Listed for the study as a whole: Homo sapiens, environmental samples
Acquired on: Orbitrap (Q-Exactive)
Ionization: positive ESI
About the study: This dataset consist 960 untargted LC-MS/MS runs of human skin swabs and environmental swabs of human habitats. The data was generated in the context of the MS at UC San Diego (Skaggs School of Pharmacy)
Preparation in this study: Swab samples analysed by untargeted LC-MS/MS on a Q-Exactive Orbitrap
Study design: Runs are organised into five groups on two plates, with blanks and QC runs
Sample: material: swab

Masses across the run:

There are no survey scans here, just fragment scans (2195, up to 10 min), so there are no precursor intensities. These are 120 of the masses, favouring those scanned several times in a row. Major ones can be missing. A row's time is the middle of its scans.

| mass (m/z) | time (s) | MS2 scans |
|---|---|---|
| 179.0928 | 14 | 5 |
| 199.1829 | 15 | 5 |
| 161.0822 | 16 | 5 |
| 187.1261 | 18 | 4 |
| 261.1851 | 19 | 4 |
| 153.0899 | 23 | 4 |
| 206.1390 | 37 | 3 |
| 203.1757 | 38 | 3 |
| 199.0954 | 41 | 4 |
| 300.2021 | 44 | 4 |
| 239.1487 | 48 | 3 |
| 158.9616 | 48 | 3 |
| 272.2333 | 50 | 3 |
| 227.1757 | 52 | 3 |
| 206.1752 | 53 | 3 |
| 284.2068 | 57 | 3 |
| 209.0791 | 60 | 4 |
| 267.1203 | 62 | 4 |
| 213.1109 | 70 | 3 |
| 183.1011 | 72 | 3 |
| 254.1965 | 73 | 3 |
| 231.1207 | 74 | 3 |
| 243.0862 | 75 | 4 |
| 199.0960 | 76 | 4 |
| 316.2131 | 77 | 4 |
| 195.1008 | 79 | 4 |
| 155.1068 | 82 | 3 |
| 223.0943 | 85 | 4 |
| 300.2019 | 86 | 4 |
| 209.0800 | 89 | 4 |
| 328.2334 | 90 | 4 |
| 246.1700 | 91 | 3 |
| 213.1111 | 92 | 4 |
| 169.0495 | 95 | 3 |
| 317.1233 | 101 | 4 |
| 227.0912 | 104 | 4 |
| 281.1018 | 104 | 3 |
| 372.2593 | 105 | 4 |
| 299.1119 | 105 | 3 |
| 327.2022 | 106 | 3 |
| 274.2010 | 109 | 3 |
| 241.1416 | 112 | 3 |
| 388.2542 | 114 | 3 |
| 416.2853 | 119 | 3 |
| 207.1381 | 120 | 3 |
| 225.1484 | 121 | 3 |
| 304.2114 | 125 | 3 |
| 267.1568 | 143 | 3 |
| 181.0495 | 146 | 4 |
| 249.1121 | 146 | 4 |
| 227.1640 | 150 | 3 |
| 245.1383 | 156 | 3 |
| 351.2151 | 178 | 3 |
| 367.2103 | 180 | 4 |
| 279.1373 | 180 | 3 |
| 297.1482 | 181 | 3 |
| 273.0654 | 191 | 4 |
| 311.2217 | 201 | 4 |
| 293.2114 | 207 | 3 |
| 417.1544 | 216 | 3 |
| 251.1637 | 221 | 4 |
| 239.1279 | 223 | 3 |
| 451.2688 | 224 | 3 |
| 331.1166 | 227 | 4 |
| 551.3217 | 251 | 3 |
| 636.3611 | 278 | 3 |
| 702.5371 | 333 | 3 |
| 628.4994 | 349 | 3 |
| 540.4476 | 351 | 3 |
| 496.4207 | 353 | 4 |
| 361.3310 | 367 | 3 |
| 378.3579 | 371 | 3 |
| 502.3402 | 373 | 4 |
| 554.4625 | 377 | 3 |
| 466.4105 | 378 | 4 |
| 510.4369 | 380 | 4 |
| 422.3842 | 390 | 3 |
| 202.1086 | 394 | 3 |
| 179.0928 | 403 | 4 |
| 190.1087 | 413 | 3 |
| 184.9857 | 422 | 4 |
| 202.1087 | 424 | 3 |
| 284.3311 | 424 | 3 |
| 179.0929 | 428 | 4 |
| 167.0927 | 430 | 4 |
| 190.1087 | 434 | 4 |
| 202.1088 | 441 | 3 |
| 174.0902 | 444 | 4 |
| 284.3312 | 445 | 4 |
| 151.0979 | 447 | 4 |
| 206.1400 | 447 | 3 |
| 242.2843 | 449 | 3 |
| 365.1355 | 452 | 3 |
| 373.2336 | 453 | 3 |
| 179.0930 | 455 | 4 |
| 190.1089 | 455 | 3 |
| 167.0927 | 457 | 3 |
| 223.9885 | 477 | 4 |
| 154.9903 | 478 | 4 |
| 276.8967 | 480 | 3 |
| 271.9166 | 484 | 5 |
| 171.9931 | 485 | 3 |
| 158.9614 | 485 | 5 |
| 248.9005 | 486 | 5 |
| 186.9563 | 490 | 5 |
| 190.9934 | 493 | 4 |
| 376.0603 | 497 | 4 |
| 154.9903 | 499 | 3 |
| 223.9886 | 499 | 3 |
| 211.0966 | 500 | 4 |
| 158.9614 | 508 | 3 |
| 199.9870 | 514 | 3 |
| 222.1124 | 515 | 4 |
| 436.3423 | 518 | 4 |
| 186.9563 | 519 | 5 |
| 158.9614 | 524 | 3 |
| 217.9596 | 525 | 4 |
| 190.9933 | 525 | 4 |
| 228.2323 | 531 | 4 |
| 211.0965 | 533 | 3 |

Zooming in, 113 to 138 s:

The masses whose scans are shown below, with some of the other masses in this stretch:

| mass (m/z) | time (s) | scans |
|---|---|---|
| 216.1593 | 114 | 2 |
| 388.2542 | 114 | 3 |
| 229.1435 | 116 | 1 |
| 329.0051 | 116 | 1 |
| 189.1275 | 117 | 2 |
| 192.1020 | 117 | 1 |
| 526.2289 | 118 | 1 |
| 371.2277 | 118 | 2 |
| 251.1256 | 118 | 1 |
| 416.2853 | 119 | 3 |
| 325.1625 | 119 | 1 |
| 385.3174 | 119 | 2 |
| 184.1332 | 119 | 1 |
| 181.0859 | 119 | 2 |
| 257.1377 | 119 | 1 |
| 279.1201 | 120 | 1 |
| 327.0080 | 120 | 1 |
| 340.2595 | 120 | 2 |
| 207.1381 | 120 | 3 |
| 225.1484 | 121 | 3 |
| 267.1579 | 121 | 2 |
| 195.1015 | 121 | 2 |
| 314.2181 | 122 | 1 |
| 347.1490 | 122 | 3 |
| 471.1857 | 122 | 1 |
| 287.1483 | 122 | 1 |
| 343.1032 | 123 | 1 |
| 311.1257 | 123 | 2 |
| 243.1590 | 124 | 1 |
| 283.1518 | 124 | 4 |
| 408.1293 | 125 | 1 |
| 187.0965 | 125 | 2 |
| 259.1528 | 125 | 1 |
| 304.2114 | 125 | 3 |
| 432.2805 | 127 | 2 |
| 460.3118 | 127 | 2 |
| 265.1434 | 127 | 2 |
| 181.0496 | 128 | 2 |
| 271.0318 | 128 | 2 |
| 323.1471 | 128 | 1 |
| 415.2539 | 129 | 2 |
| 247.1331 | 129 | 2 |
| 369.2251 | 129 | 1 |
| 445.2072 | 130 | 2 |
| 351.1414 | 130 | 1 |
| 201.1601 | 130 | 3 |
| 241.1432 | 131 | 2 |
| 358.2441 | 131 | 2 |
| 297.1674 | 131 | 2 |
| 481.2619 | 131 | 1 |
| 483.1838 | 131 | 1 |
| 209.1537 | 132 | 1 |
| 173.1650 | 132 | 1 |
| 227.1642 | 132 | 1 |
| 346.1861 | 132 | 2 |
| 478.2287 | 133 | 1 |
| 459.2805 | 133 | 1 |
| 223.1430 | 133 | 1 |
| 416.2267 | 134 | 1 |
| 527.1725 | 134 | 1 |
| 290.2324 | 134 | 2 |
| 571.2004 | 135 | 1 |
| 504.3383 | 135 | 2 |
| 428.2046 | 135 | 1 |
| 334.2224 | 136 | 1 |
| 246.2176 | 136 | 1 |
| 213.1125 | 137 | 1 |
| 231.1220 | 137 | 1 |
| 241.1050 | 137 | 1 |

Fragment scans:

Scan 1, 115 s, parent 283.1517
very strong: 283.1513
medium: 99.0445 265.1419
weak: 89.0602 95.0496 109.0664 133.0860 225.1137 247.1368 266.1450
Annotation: C13H24NaO5+; most likely C13H24O5 as [M+Na]+. No structure assigned. This scan alone may not settle the call.
Annotated peaks:
89.0602: C4H9O2+
95.0496: C6H7O+
99.0445: C5H7O2+
133.0860: C6H13O3+
265.1419: C13H22NaO4+ loss of H2O
283.1513: C13H24NaO5+ (precursor)

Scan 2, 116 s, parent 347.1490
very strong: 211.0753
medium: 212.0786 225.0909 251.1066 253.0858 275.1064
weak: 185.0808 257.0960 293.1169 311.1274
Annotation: Tentatively Oc1ccc2cc1-c1cc(ccc1O)CC(O)C(O)CC(O)C(O)C2 or a related isomer (C19H22O6, [M+H]+).
Structure candidates for C19H22O6 [M+H]+, most likely first:
Oc1ccc2cc1-c1cc(ccc1O)CC(O)C(O)CC(O)C(O)C2 35%
Oc1ccc2cc1-c1cc(ccc1O)CC(O)C(O)C(O)CC(O)C2 11%
none of these 54%
Annotated peaks:
185.0808: C9H13O4+
211.0753: C14H11O2+
225.0909: C15H13O2+
251.1066: C17H15O2+
253.0858: C16H13O3+
257.0960: C19H13O+
275.1064: C19H15O2+
293.1169: C19H17O3+ loss of 3 H2O
311.1274: C19H19O4+ loss of 2 H2O

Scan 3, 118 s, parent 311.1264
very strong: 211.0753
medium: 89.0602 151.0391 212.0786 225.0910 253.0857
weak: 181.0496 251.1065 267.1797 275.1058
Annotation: Low-mass fragments fit 89.0602 C4H9O2+. Ranked ion formulas (unconfirmed): C19H19O4+, score 0.13. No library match.

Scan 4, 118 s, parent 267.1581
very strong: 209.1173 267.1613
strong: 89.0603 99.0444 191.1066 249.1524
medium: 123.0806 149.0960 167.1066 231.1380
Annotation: Precursor loses 2 H2O to 231.1380. Low-mass fragments fit 123.0806 C8H11O+, 99.0444 C5H7O2+, 89.0603 C4H9O2+. No confident formula. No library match.

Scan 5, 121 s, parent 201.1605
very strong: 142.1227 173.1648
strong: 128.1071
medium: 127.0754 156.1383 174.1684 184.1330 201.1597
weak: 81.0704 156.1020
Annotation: C10H21N2O2+; most likely C10H20N2O2 as [M+H]+. No structure assigned.
Annotated peaks:
81.0704: C6H9+
127.0754: C7H11O2+ loss of C3H10N2
128.1071: C7H14NO+ loss of C3H7NO
142.1227: C8H16NO+ loss of C2H5NO
156.1020: C8H14NO2+ loss of C2H7N
156.1383: C9H18NO+ loss of CH3NO
173.1648: C9H21N2O+ loss of CO
184.1330: C10H18NO2+ loss of NH3
201.1597: C10H21N2O2+ (precursor)

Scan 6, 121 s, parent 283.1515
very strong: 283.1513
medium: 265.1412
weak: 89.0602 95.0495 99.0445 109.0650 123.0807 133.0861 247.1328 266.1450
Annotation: C13H24NaO5+; most likely C13H24O5 as [M+Na]+. No structure assigned.
Annotated peaks:
89.0602: C4H9O2+
95.0495: C6H7O+
99.0445: C5H7O2+
109.0650: C7H9O+
123.0807: C8H11O+
133.0861: C6H13O3+
265.1412: C13H22NaO4+ loss of H2O
283.1513: C13H24NaO5+ (precursor)

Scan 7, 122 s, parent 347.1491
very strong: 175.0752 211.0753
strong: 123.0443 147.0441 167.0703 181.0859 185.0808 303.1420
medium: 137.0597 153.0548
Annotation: C19H23O6+; most likely C19H22O6 as [M+H]+. No structure assigned.
Annotated peaks:
123.0443: C7H7O2+
137.0597: C8H9O2+
147.0441: C9H7O2+
153.0548: C8H9O3+
167.0703: C9H11O3+
175.0752: C11H11O2+
181.0859: C10H13O3+
185.0808: C9H13O4+
211.0753: C14H11O2+

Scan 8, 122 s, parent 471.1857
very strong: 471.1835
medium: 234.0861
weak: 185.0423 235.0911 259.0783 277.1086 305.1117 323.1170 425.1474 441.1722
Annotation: Ion formula probably C20H32NaO11+. This scan alone may not settle the call.

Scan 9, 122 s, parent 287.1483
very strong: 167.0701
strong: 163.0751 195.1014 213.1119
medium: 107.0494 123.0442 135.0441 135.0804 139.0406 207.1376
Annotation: C14H23O6+; most likely C14H22O6 as [M+H]+. No structure assigned.
Structure candidates for C14H22O6 [M+H]+, most likely first:
COc1cc(CCCO)cc(OC)c1OC(CO)CO 14%
none of these 86%
Annotated peaks:
107.0494: C7H7O+
123.0442: C7H7O2+
135.0441: C8H7O2+
135.0804: C9H11O+
167.0701: C9H11O3+
195.1014: C11H15O3+ loss of C3H8O3
207.1376: C13H19O2+ loss of CH4O4
213.1119: C11H17O4+ loss of C3H6O2

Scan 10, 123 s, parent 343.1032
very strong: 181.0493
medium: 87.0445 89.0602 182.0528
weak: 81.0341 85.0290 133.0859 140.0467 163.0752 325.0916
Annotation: Tentatively COc1cc(C(=O)OCC2OC(O)C(O)C(O)C2O)cc(OC)c1O or a related isomer (C15H20O10, [M+H-H2O]+).
Structure candidates for C15H20O10 [M+H-H2O]+, most likely first:
COc1cc(C(=O)OCC2OC(O)C(O)C(O)C2O)cc(OC)c1O 38%
Benzoic acid + 1O, 2MeO, O-Hex, COc1cc(C(=O)OC2OC(CO)C(O)C(O)C2O)cc(OC)c1O 9%
none of these 53%
Annotated peaks:
81.0341: C5H5O+
85.0290: C4H5O2+
87.0445: C4H7O2+
89.0602: C4H9O2+
133.0859: C6H13O3+
163.0752: C10H11O2+
181.0493: C9H9O4+
325.0916: C15H17O8+ loss of H2O

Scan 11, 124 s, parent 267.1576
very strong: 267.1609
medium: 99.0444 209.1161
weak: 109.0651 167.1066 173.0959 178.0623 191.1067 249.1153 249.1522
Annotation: Low-mass fragments fit 109.0651 C7H9O+, 99.0444 C5H7O2+. No confident formula. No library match.

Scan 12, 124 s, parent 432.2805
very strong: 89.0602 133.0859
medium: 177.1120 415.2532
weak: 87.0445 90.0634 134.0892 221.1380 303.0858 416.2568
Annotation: [M+NH4]+ of C18H38O10, probably Nonaethylene glycol, OCCOCCOCCOCCOCCOCCOCCOCCOCCO. Likely class: Organooxygen compounds.
Structure candidates for C18H38O10 [M+NH4]+, most likely first:
Nonaethylene glycol, OCCOCCOCCOCCOCCOCCOCCOCCOCCO 88%
none of these 12%
Annotated peaks:
87.0445: C4H7O2+
89.0602: C4H9O2+
133.0859: C6H13O3+
177.1120: C8H17O4+
415.2532: C18H39O10+ loss of NH3

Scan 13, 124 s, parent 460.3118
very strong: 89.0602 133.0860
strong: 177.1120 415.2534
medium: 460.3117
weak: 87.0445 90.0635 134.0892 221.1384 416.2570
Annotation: [M+NH4]+ of C20H42O10; best candidate, uncertain: PEG-10EO, CCOCCOCCOCCOCCOCCOCCOCCOCCOCCO.
Structure candidates for C20H42O10 [M+NH4]+, most likely first:
PEG-10EO, CCOCCOCCOCCOCCOCCOCCOCCOCCOCCO 55%
none of these 45%
Annotated peaks:
87.0445: C4H7O2+
89.0602: C4H9O2+
133.0860: C6H13O3+
177.1120: C8H17O4+
221.1384: C10H21O5+
415.2534: C18H39O10+ loss of C2H7N
460.3117: C20H46NO10+ (precursor)

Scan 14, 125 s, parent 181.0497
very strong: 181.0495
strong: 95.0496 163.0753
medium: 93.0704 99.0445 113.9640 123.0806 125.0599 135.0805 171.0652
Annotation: The ion is C9H9O4+.

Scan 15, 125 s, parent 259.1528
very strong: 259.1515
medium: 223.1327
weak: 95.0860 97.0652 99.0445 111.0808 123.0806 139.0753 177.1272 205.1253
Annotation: Precursor loses 2 H2O to 223.1327. Low-mass fragments fit 123.0806 C8H11O+, 111.0808 C7H11O+, 99.0445 C5H7O2+, 97.0652 C6H9O+, 95.0860 C7H11+. No confident formula. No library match.

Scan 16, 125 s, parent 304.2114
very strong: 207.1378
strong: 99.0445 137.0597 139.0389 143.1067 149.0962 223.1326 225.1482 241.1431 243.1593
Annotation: C15H30NO5+; most likely C15H26O5 as [M+NH4]+. No structure assigned. This scan alone may not settle the call.
Annotated peaks:
99.0445: C5H7O2+
137.0597: C8H9O2+
139.0389: C7H7O3+
143.1067: C8H15O2+
149.0962: C10H13O+
207.1378: C13H19O2+
223.1326: C13H19O3+
225.1482: C13H21O3+
241.1431: C13H21O4+
243.1593: C13H23O4+ loss of C2H7NO

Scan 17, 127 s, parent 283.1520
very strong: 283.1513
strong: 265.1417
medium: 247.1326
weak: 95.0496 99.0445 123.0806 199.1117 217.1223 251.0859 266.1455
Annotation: Ion formula probably C13H24NaO5+. This scan alone may not settle the call.
Annotated peaks:
95.0496: C6H7O+
99.0445: C5H7O2+
123.0806: C8H11O+
265.1417: C13H22NaO4+ loss of H2O
283.1513: C13H24NaO5+ (precursor)

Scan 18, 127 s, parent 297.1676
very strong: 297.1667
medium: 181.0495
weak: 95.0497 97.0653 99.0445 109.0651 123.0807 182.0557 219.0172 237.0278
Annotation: Ion formula probably C14H26NaO5+.

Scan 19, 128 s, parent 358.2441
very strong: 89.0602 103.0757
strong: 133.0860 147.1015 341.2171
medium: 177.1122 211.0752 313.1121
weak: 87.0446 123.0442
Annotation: [M+NH4]+ of C15H32O8, probably COCCOCCOCCOCCOCCOCCOCCO. Likely class: Organooxygen compounds.
Structure candidates for C15H32O8 [M+NH4]+, most likely first:
COCCOCCOCCOCCOCCOCCOCCO 74%
none of these 26%
Annotated peaks:
87.0446: C4H7O2+
89.0602: C4H9O2+
103.0757: C5H11O2+
123.0442: C7H7O2+
133.0860: C6H13O3+
147.1015: C7H15O3+
177.1122: C8H17O4+
341.2171: C15H33O8+ loss of NH3

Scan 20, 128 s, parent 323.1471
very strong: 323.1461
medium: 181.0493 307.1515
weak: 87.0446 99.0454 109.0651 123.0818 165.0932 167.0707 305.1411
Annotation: The ion is C15H24NaO6+. This scan alone may not settle the call.

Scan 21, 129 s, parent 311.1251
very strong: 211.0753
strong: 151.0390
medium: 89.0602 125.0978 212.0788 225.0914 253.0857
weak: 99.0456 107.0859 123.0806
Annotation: Low-mass fragments fit 123.0806 C8H11O+, 107.0859 C8H11+, 89.0602 C4H9O2+. No confident formula. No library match.

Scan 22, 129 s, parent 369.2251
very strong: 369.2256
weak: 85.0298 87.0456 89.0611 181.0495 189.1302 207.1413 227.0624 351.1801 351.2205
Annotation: The ion is C18H34NaO6+. This scan alone may not settle the call.

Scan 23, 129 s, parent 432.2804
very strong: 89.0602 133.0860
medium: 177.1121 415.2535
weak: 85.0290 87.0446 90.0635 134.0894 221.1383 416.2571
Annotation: [M+NH4]+ of C18H38O10, probably Nonaethylene glycol, OCCOCCOCCOCCOCCOCCOCCOCCOCCO. Likely class: Organooxygen compounds.
Structure candidates for C18H38O10 [M+NH4]+, most likely first:
Nonaethylene glycol, OCCOCCOCCOCCOCCOCCOCCOCCOCCO 88%
none of these 12%
Annotated peaks:
87.0446: C4H7O2+
89.0602: C4H9O2+
133.0860: C6H13O3+
177.1121: C8H17O4+
415.2535: C18H39O10+ loss of NH3

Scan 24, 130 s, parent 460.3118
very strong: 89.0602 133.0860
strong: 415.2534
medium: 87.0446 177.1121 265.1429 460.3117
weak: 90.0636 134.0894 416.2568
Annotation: [M+NH4]+ of C20H42O10; best candidate, uncertain: PEG-10EO, CCOCCOCCOCCOCCOCCOCCOCCOCCOCCO.
Structure candidates for C20H42O10 [M+NH4]+, most likely first:
PEG-10EO, CCOCCOCCOCCOCCOCCOCCOCCOCCOCCO 54%
none of these 46%
Annotated peaks:
87.0446: C4H7O2+
89.0602: C4H9O2+
133.0860: C6H13O3+
177.1121: C8H17O4+
415.2534: C18H39O10+ loss of C2H7N
460.3117: C20H46NO10+ (precursor)

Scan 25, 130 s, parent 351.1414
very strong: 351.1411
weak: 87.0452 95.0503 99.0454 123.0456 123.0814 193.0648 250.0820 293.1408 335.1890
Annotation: Ion formula probably C16H24NaO7+. This scan alone may not settle the call.

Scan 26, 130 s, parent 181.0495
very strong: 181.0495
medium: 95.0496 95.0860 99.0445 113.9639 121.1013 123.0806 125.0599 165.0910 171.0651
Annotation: The ion is C9H9O4+.

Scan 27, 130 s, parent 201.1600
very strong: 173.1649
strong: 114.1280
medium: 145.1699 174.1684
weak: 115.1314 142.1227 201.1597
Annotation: C10H21N2O2+; most likely C10H20N2O2 as [M+H]+. No structure assigned.
Structure candidates for C10H20N2O2 [M+H]+, most likely first:
N-[6-[formyl(methyl)amino]hexyl]-N-methylformamide, CN(C=O)CCCCCCN(C)C=O 37%
none of these 63%
Annotated peaks:
114.1280: C7H16N+ loss of C3H5NO2
142.1227: C8H16NO+ loss of C2H5NO
145.1699: C8H21N2+ loss of C2O2
173.1649: C9H21N2O+ loss of CO
201.1597: C10H21N2O2+ (precursor)

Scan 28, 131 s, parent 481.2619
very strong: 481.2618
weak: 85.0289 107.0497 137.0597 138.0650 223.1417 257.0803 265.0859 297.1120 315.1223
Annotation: [M+Na]+ of C20H42O11; best candidate, uncertain: decaethylene glycol, OCCOCCOCCOCCOCCOCCOCCOCCOCCOCCO. This ion alone may not settle the call.
Annotated peaks:
85.0289: C4H5O2+
107.0497: C7H7O+
137.0597: C8H9O2+
481.2618: C20H42NaO11+ (precursor)

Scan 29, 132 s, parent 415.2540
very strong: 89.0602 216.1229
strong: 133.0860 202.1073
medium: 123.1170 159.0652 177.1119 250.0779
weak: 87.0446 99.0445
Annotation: Elutes with scan 12, and the two masses fit one molecule, C18H38O10, as [M+NH4]+ there and [M+H]+ here. [M+H]+ of C18H38O10, probably Nonaethylene glycol, OCCOCCOCCOCCOCCOCCOCCOCCOCCO.
Structure candidates for C18H38O10 [M+H]+, most likely first:
Nonaethylene glycol, OCCOCCOCCOCCOCCOCCOCCOCCOCCO 86%
none of these 14%
Annotated peaks:
87.0446: C4H7O2+
89.0602: C4H9O2+
99.0445: C5H7O2+
123.1170: C9H15+
133.0860: C6H13O3+
159.0652: C7H11O4+
177.1119: C8H17O4+

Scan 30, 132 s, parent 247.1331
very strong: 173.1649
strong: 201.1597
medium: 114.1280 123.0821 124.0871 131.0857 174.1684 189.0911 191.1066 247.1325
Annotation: The ion is C15H19O3+. Much of the strong signal is not assigned to this ion.

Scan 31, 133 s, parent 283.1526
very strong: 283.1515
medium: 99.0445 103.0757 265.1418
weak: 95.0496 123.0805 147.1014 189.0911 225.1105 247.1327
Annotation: Precursor loses H2O to 265.1418, 2 H2O to 247.1327. Low-mass fragments fit 123.0805 C8H11O+, 103.0757 C5H11O2+, 99.0445 C5H7O2+, 95.0496 C6H7O+. No confident formula. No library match.

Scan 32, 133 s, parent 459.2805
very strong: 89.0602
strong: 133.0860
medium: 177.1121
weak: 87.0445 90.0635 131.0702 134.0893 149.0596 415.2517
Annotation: Elutes with scan 28, and together they fit one molecule, C20H42O11, as [M+Na]+ there and [M+H]+ here. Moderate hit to decaethylene glycol, OCCOCCOCCOCCOCCOCCOCCOCCOCCOCCO; C20H42O11 as [M+H]+. The formula is firmer than the structure.
Annotated peaks:
87.0445: C4H7O2+
89.0602: C4H9O2+
131.0702: C6H11O3+
133.0860: C6H13O3+
177.1121: C8H17O4+

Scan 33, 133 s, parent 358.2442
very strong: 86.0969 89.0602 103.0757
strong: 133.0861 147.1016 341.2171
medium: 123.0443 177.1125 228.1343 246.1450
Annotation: Ion formula probably C15H36NO8+.
Annotated peaks:
89.0602: C4H9O2+
103.0757: C5H11O2+
123.0443: C7H7O2+
133.0861: C6H13O3+
147.1016: C7H15O3+
177.1125: C8H17O4+
341.2171: C15H33O8+ loss of NH3

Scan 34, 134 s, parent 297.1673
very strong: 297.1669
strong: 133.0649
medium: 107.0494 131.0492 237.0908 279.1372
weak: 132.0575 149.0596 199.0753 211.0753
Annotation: No confident formula. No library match.

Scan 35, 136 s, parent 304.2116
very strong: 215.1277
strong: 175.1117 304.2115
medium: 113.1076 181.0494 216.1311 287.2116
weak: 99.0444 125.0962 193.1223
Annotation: C15H30NO5+; most likely C15H26O5 as [M+NH4]+. No structure assigned.
Annotated peaks:
99.0444: C5H7O2+
125.0962: C8H13O+
175.1117: C12H15O+
193.1223: C12H17O2+
215.1277: C11H19O4+ loss of C4H11NO
304.2115: C15H30NO5+ (precursor)

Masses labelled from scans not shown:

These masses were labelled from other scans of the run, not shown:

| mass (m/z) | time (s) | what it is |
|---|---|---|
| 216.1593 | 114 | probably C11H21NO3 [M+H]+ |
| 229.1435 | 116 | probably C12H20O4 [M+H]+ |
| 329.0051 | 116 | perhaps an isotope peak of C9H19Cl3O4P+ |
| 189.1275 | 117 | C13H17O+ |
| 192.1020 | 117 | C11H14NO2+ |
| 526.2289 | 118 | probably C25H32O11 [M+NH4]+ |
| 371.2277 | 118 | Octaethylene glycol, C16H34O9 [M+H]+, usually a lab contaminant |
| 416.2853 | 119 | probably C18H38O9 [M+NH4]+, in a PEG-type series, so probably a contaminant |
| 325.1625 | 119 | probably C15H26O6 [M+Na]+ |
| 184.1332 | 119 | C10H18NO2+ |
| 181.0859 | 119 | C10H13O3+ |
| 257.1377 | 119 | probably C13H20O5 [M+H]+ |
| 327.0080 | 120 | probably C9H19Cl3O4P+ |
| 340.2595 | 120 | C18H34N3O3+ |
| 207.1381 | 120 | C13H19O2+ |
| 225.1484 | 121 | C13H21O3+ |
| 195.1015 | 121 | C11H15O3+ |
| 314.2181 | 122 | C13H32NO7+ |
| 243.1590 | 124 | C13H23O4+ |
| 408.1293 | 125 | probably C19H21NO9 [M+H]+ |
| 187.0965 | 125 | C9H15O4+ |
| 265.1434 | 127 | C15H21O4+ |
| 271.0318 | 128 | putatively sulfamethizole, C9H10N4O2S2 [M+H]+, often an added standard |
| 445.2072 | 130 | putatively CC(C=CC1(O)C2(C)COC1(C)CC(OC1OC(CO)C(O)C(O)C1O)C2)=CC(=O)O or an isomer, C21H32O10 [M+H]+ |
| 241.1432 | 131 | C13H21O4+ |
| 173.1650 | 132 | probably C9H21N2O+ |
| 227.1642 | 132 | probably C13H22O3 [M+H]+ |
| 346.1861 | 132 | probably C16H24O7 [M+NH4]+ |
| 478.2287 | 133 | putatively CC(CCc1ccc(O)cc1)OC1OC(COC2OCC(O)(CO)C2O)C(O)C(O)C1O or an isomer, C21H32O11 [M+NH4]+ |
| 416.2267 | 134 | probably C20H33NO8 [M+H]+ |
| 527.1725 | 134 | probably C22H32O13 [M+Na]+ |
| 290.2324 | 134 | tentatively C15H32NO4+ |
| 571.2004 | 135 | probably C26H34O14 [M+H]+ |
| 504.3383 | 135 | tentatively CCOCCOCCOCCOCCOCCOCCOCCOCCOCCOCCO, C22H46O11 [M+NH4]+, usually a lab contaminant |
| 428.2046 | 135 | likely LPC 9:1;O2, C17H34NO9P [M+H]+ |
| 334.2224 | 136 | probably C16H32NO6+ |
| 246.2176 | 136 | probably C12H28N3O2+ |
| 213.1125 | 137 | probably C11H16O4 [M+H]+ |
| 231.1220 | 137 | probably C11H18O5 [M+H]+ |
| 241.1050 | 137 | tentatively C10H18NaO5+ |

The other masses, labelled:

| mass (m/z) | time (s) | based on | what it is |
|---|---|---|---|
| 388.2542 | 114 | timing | probably [M+NH4]+ of the molecule that gives 371.2277 (Octaethylene glycol), usually a lab contaminant |
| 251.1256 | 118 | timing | probably [M+Na]+ of the molecule that gives 229.1435 (C12H20O4) |
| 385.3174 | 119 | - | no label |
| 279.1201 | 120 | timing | probably [M+Na]+ of the molecule that gives 257.1377 (C13H20O5) |
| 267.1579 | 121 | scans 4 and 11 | no label |
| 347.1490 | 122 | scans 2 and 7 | tentatively Oc1ccc2cc1-c1cc(ccc1O)CC(O)C(O)CC(O)C(O)C2 or an isomer, C19H22O6 [M+H]+ |
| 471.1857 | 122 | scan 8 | tentatively C20H32NaO11+ |
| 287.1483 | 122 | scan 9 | probably C14H22O6 [M+H]+ |
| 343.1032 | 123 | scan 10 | tentatively COc1cc(C(=O)OCC2OC(O)C(O)C(O)C2O)cc(OC)c1O or an isomer, C15H20O10 [M+H-H2O]+ |
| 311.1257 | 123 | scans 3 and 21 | no label |
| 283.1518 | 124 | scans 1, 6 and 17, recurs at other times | probably C13H24O5 [M+Na]+ (perhaps background, or a peak's tail) |
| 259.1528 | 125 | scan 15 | no label |
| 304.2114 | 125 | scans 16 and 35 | probably C15H26O5 [M+NH4]+ |
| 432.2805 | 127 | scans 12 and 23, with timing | probably [M+NH4]+ of the molecule that gives 415.2539 (likely Nonaethylene glycol), usually a lab contaminant |
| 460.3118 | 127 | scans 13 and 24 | tentatively PEG-10EO, C20H42O10 [M+NH4]+, usually a lab contaminant |
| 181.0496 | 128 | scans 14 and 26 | probably C9H9O4+ |
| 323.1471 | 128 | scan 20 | probably C15H24NaO6+ |
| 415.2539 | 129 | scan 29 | likely Nonaethylene glycol, C18H38O10 [M+H]+, usually a lab contaminant |
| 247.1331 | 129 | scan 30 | probably C15H19O3+ (the spectrum may be mixed) |
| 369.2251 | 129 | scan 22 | probably C18H34NaO6+ |
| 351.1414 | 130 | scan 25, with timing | probably [M+Na]+ of the molecule that gives 346.1861 (C16H24O7) |
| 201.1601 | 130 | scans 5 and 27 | probably C10H20N2O2 [M+H]+ |
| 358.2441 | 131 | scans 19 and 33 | likely COCCOCCOCCOCCOCCOCCOCCO, C15H32O8 [M+NH4]+, usually a lab contaminant |
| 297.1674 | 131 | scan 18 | tentatively C14H26NaO5+ |
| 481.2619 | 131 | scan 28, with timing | probably [M+Na]+ of the molecule that gives 459.2805 (tentatively decaethylene glycol or an isomer), usually a lab contaminant |
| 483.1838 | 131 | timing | probably [M+Na]+ of the molecule that gives 478.2287 (C21H32O11) |
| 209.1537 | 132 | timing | probably [M+H-H2O]+ of the molecule that gives 227.1642 (C13H22O3) |
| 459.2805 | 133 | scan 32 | tentatively decaethylene glycol or an isomer, C20H42O11 [M+H]+, usually a lab contaminant |
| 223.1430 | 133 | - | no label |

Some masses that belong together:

- At 116 s, 2 masses probably come from one molecule, C12H20O4: 229.1435 [M+H]+ and 251.1256 [M+Na]+.
- At 118 s, 2 masses probably come from one molecule, Octaethylene glycol (C16H34O9), usually a lab contaminant: 371.2277 [M+H]+ and 388.2542 [M+NH4]+.
- At 119 s, 2 masses probably come from one molecule, C13H20O5: 257.1377 [M+H]+ and 279.1201 [M+Na]+.
- At 129 s, 2 masses probably come from one molecule, likely Nonaethylene glycol (C18H38O10), usually a lab contaminant: 415.2539 [M+H]+ and 432.2805 [M+NH4]+.
- At 132 s, 2 masses probably come from one molecule, C13H22O3: 227.1642 [M+H]+ and 209.1537 [M+H-H2O]+.
- At 132 s, 2 masses probably come from one molecule, C16H24O7: 346.1861 [M+NH4]+ and 351.1414 [M+Na]+.
- At 133 s, 2 masses probably come from one molecule, putatively CC(CCc1ccc(O)cc1)OC1OC(COC2OCC(O)(CO)C2O)C(O)C(O)C1O or an isomer (C21H32O11): 478.2287 [M+NH4]+ and 483.1838 [M+Na]+.
- At 133 s, 2 masses probably come from one molecule, tentatively decaethylene glycol or an isomer (C20H42O11), usually a lab contaminant: 459.2805 [M+H]+ and 481.2619 [M+Na]+.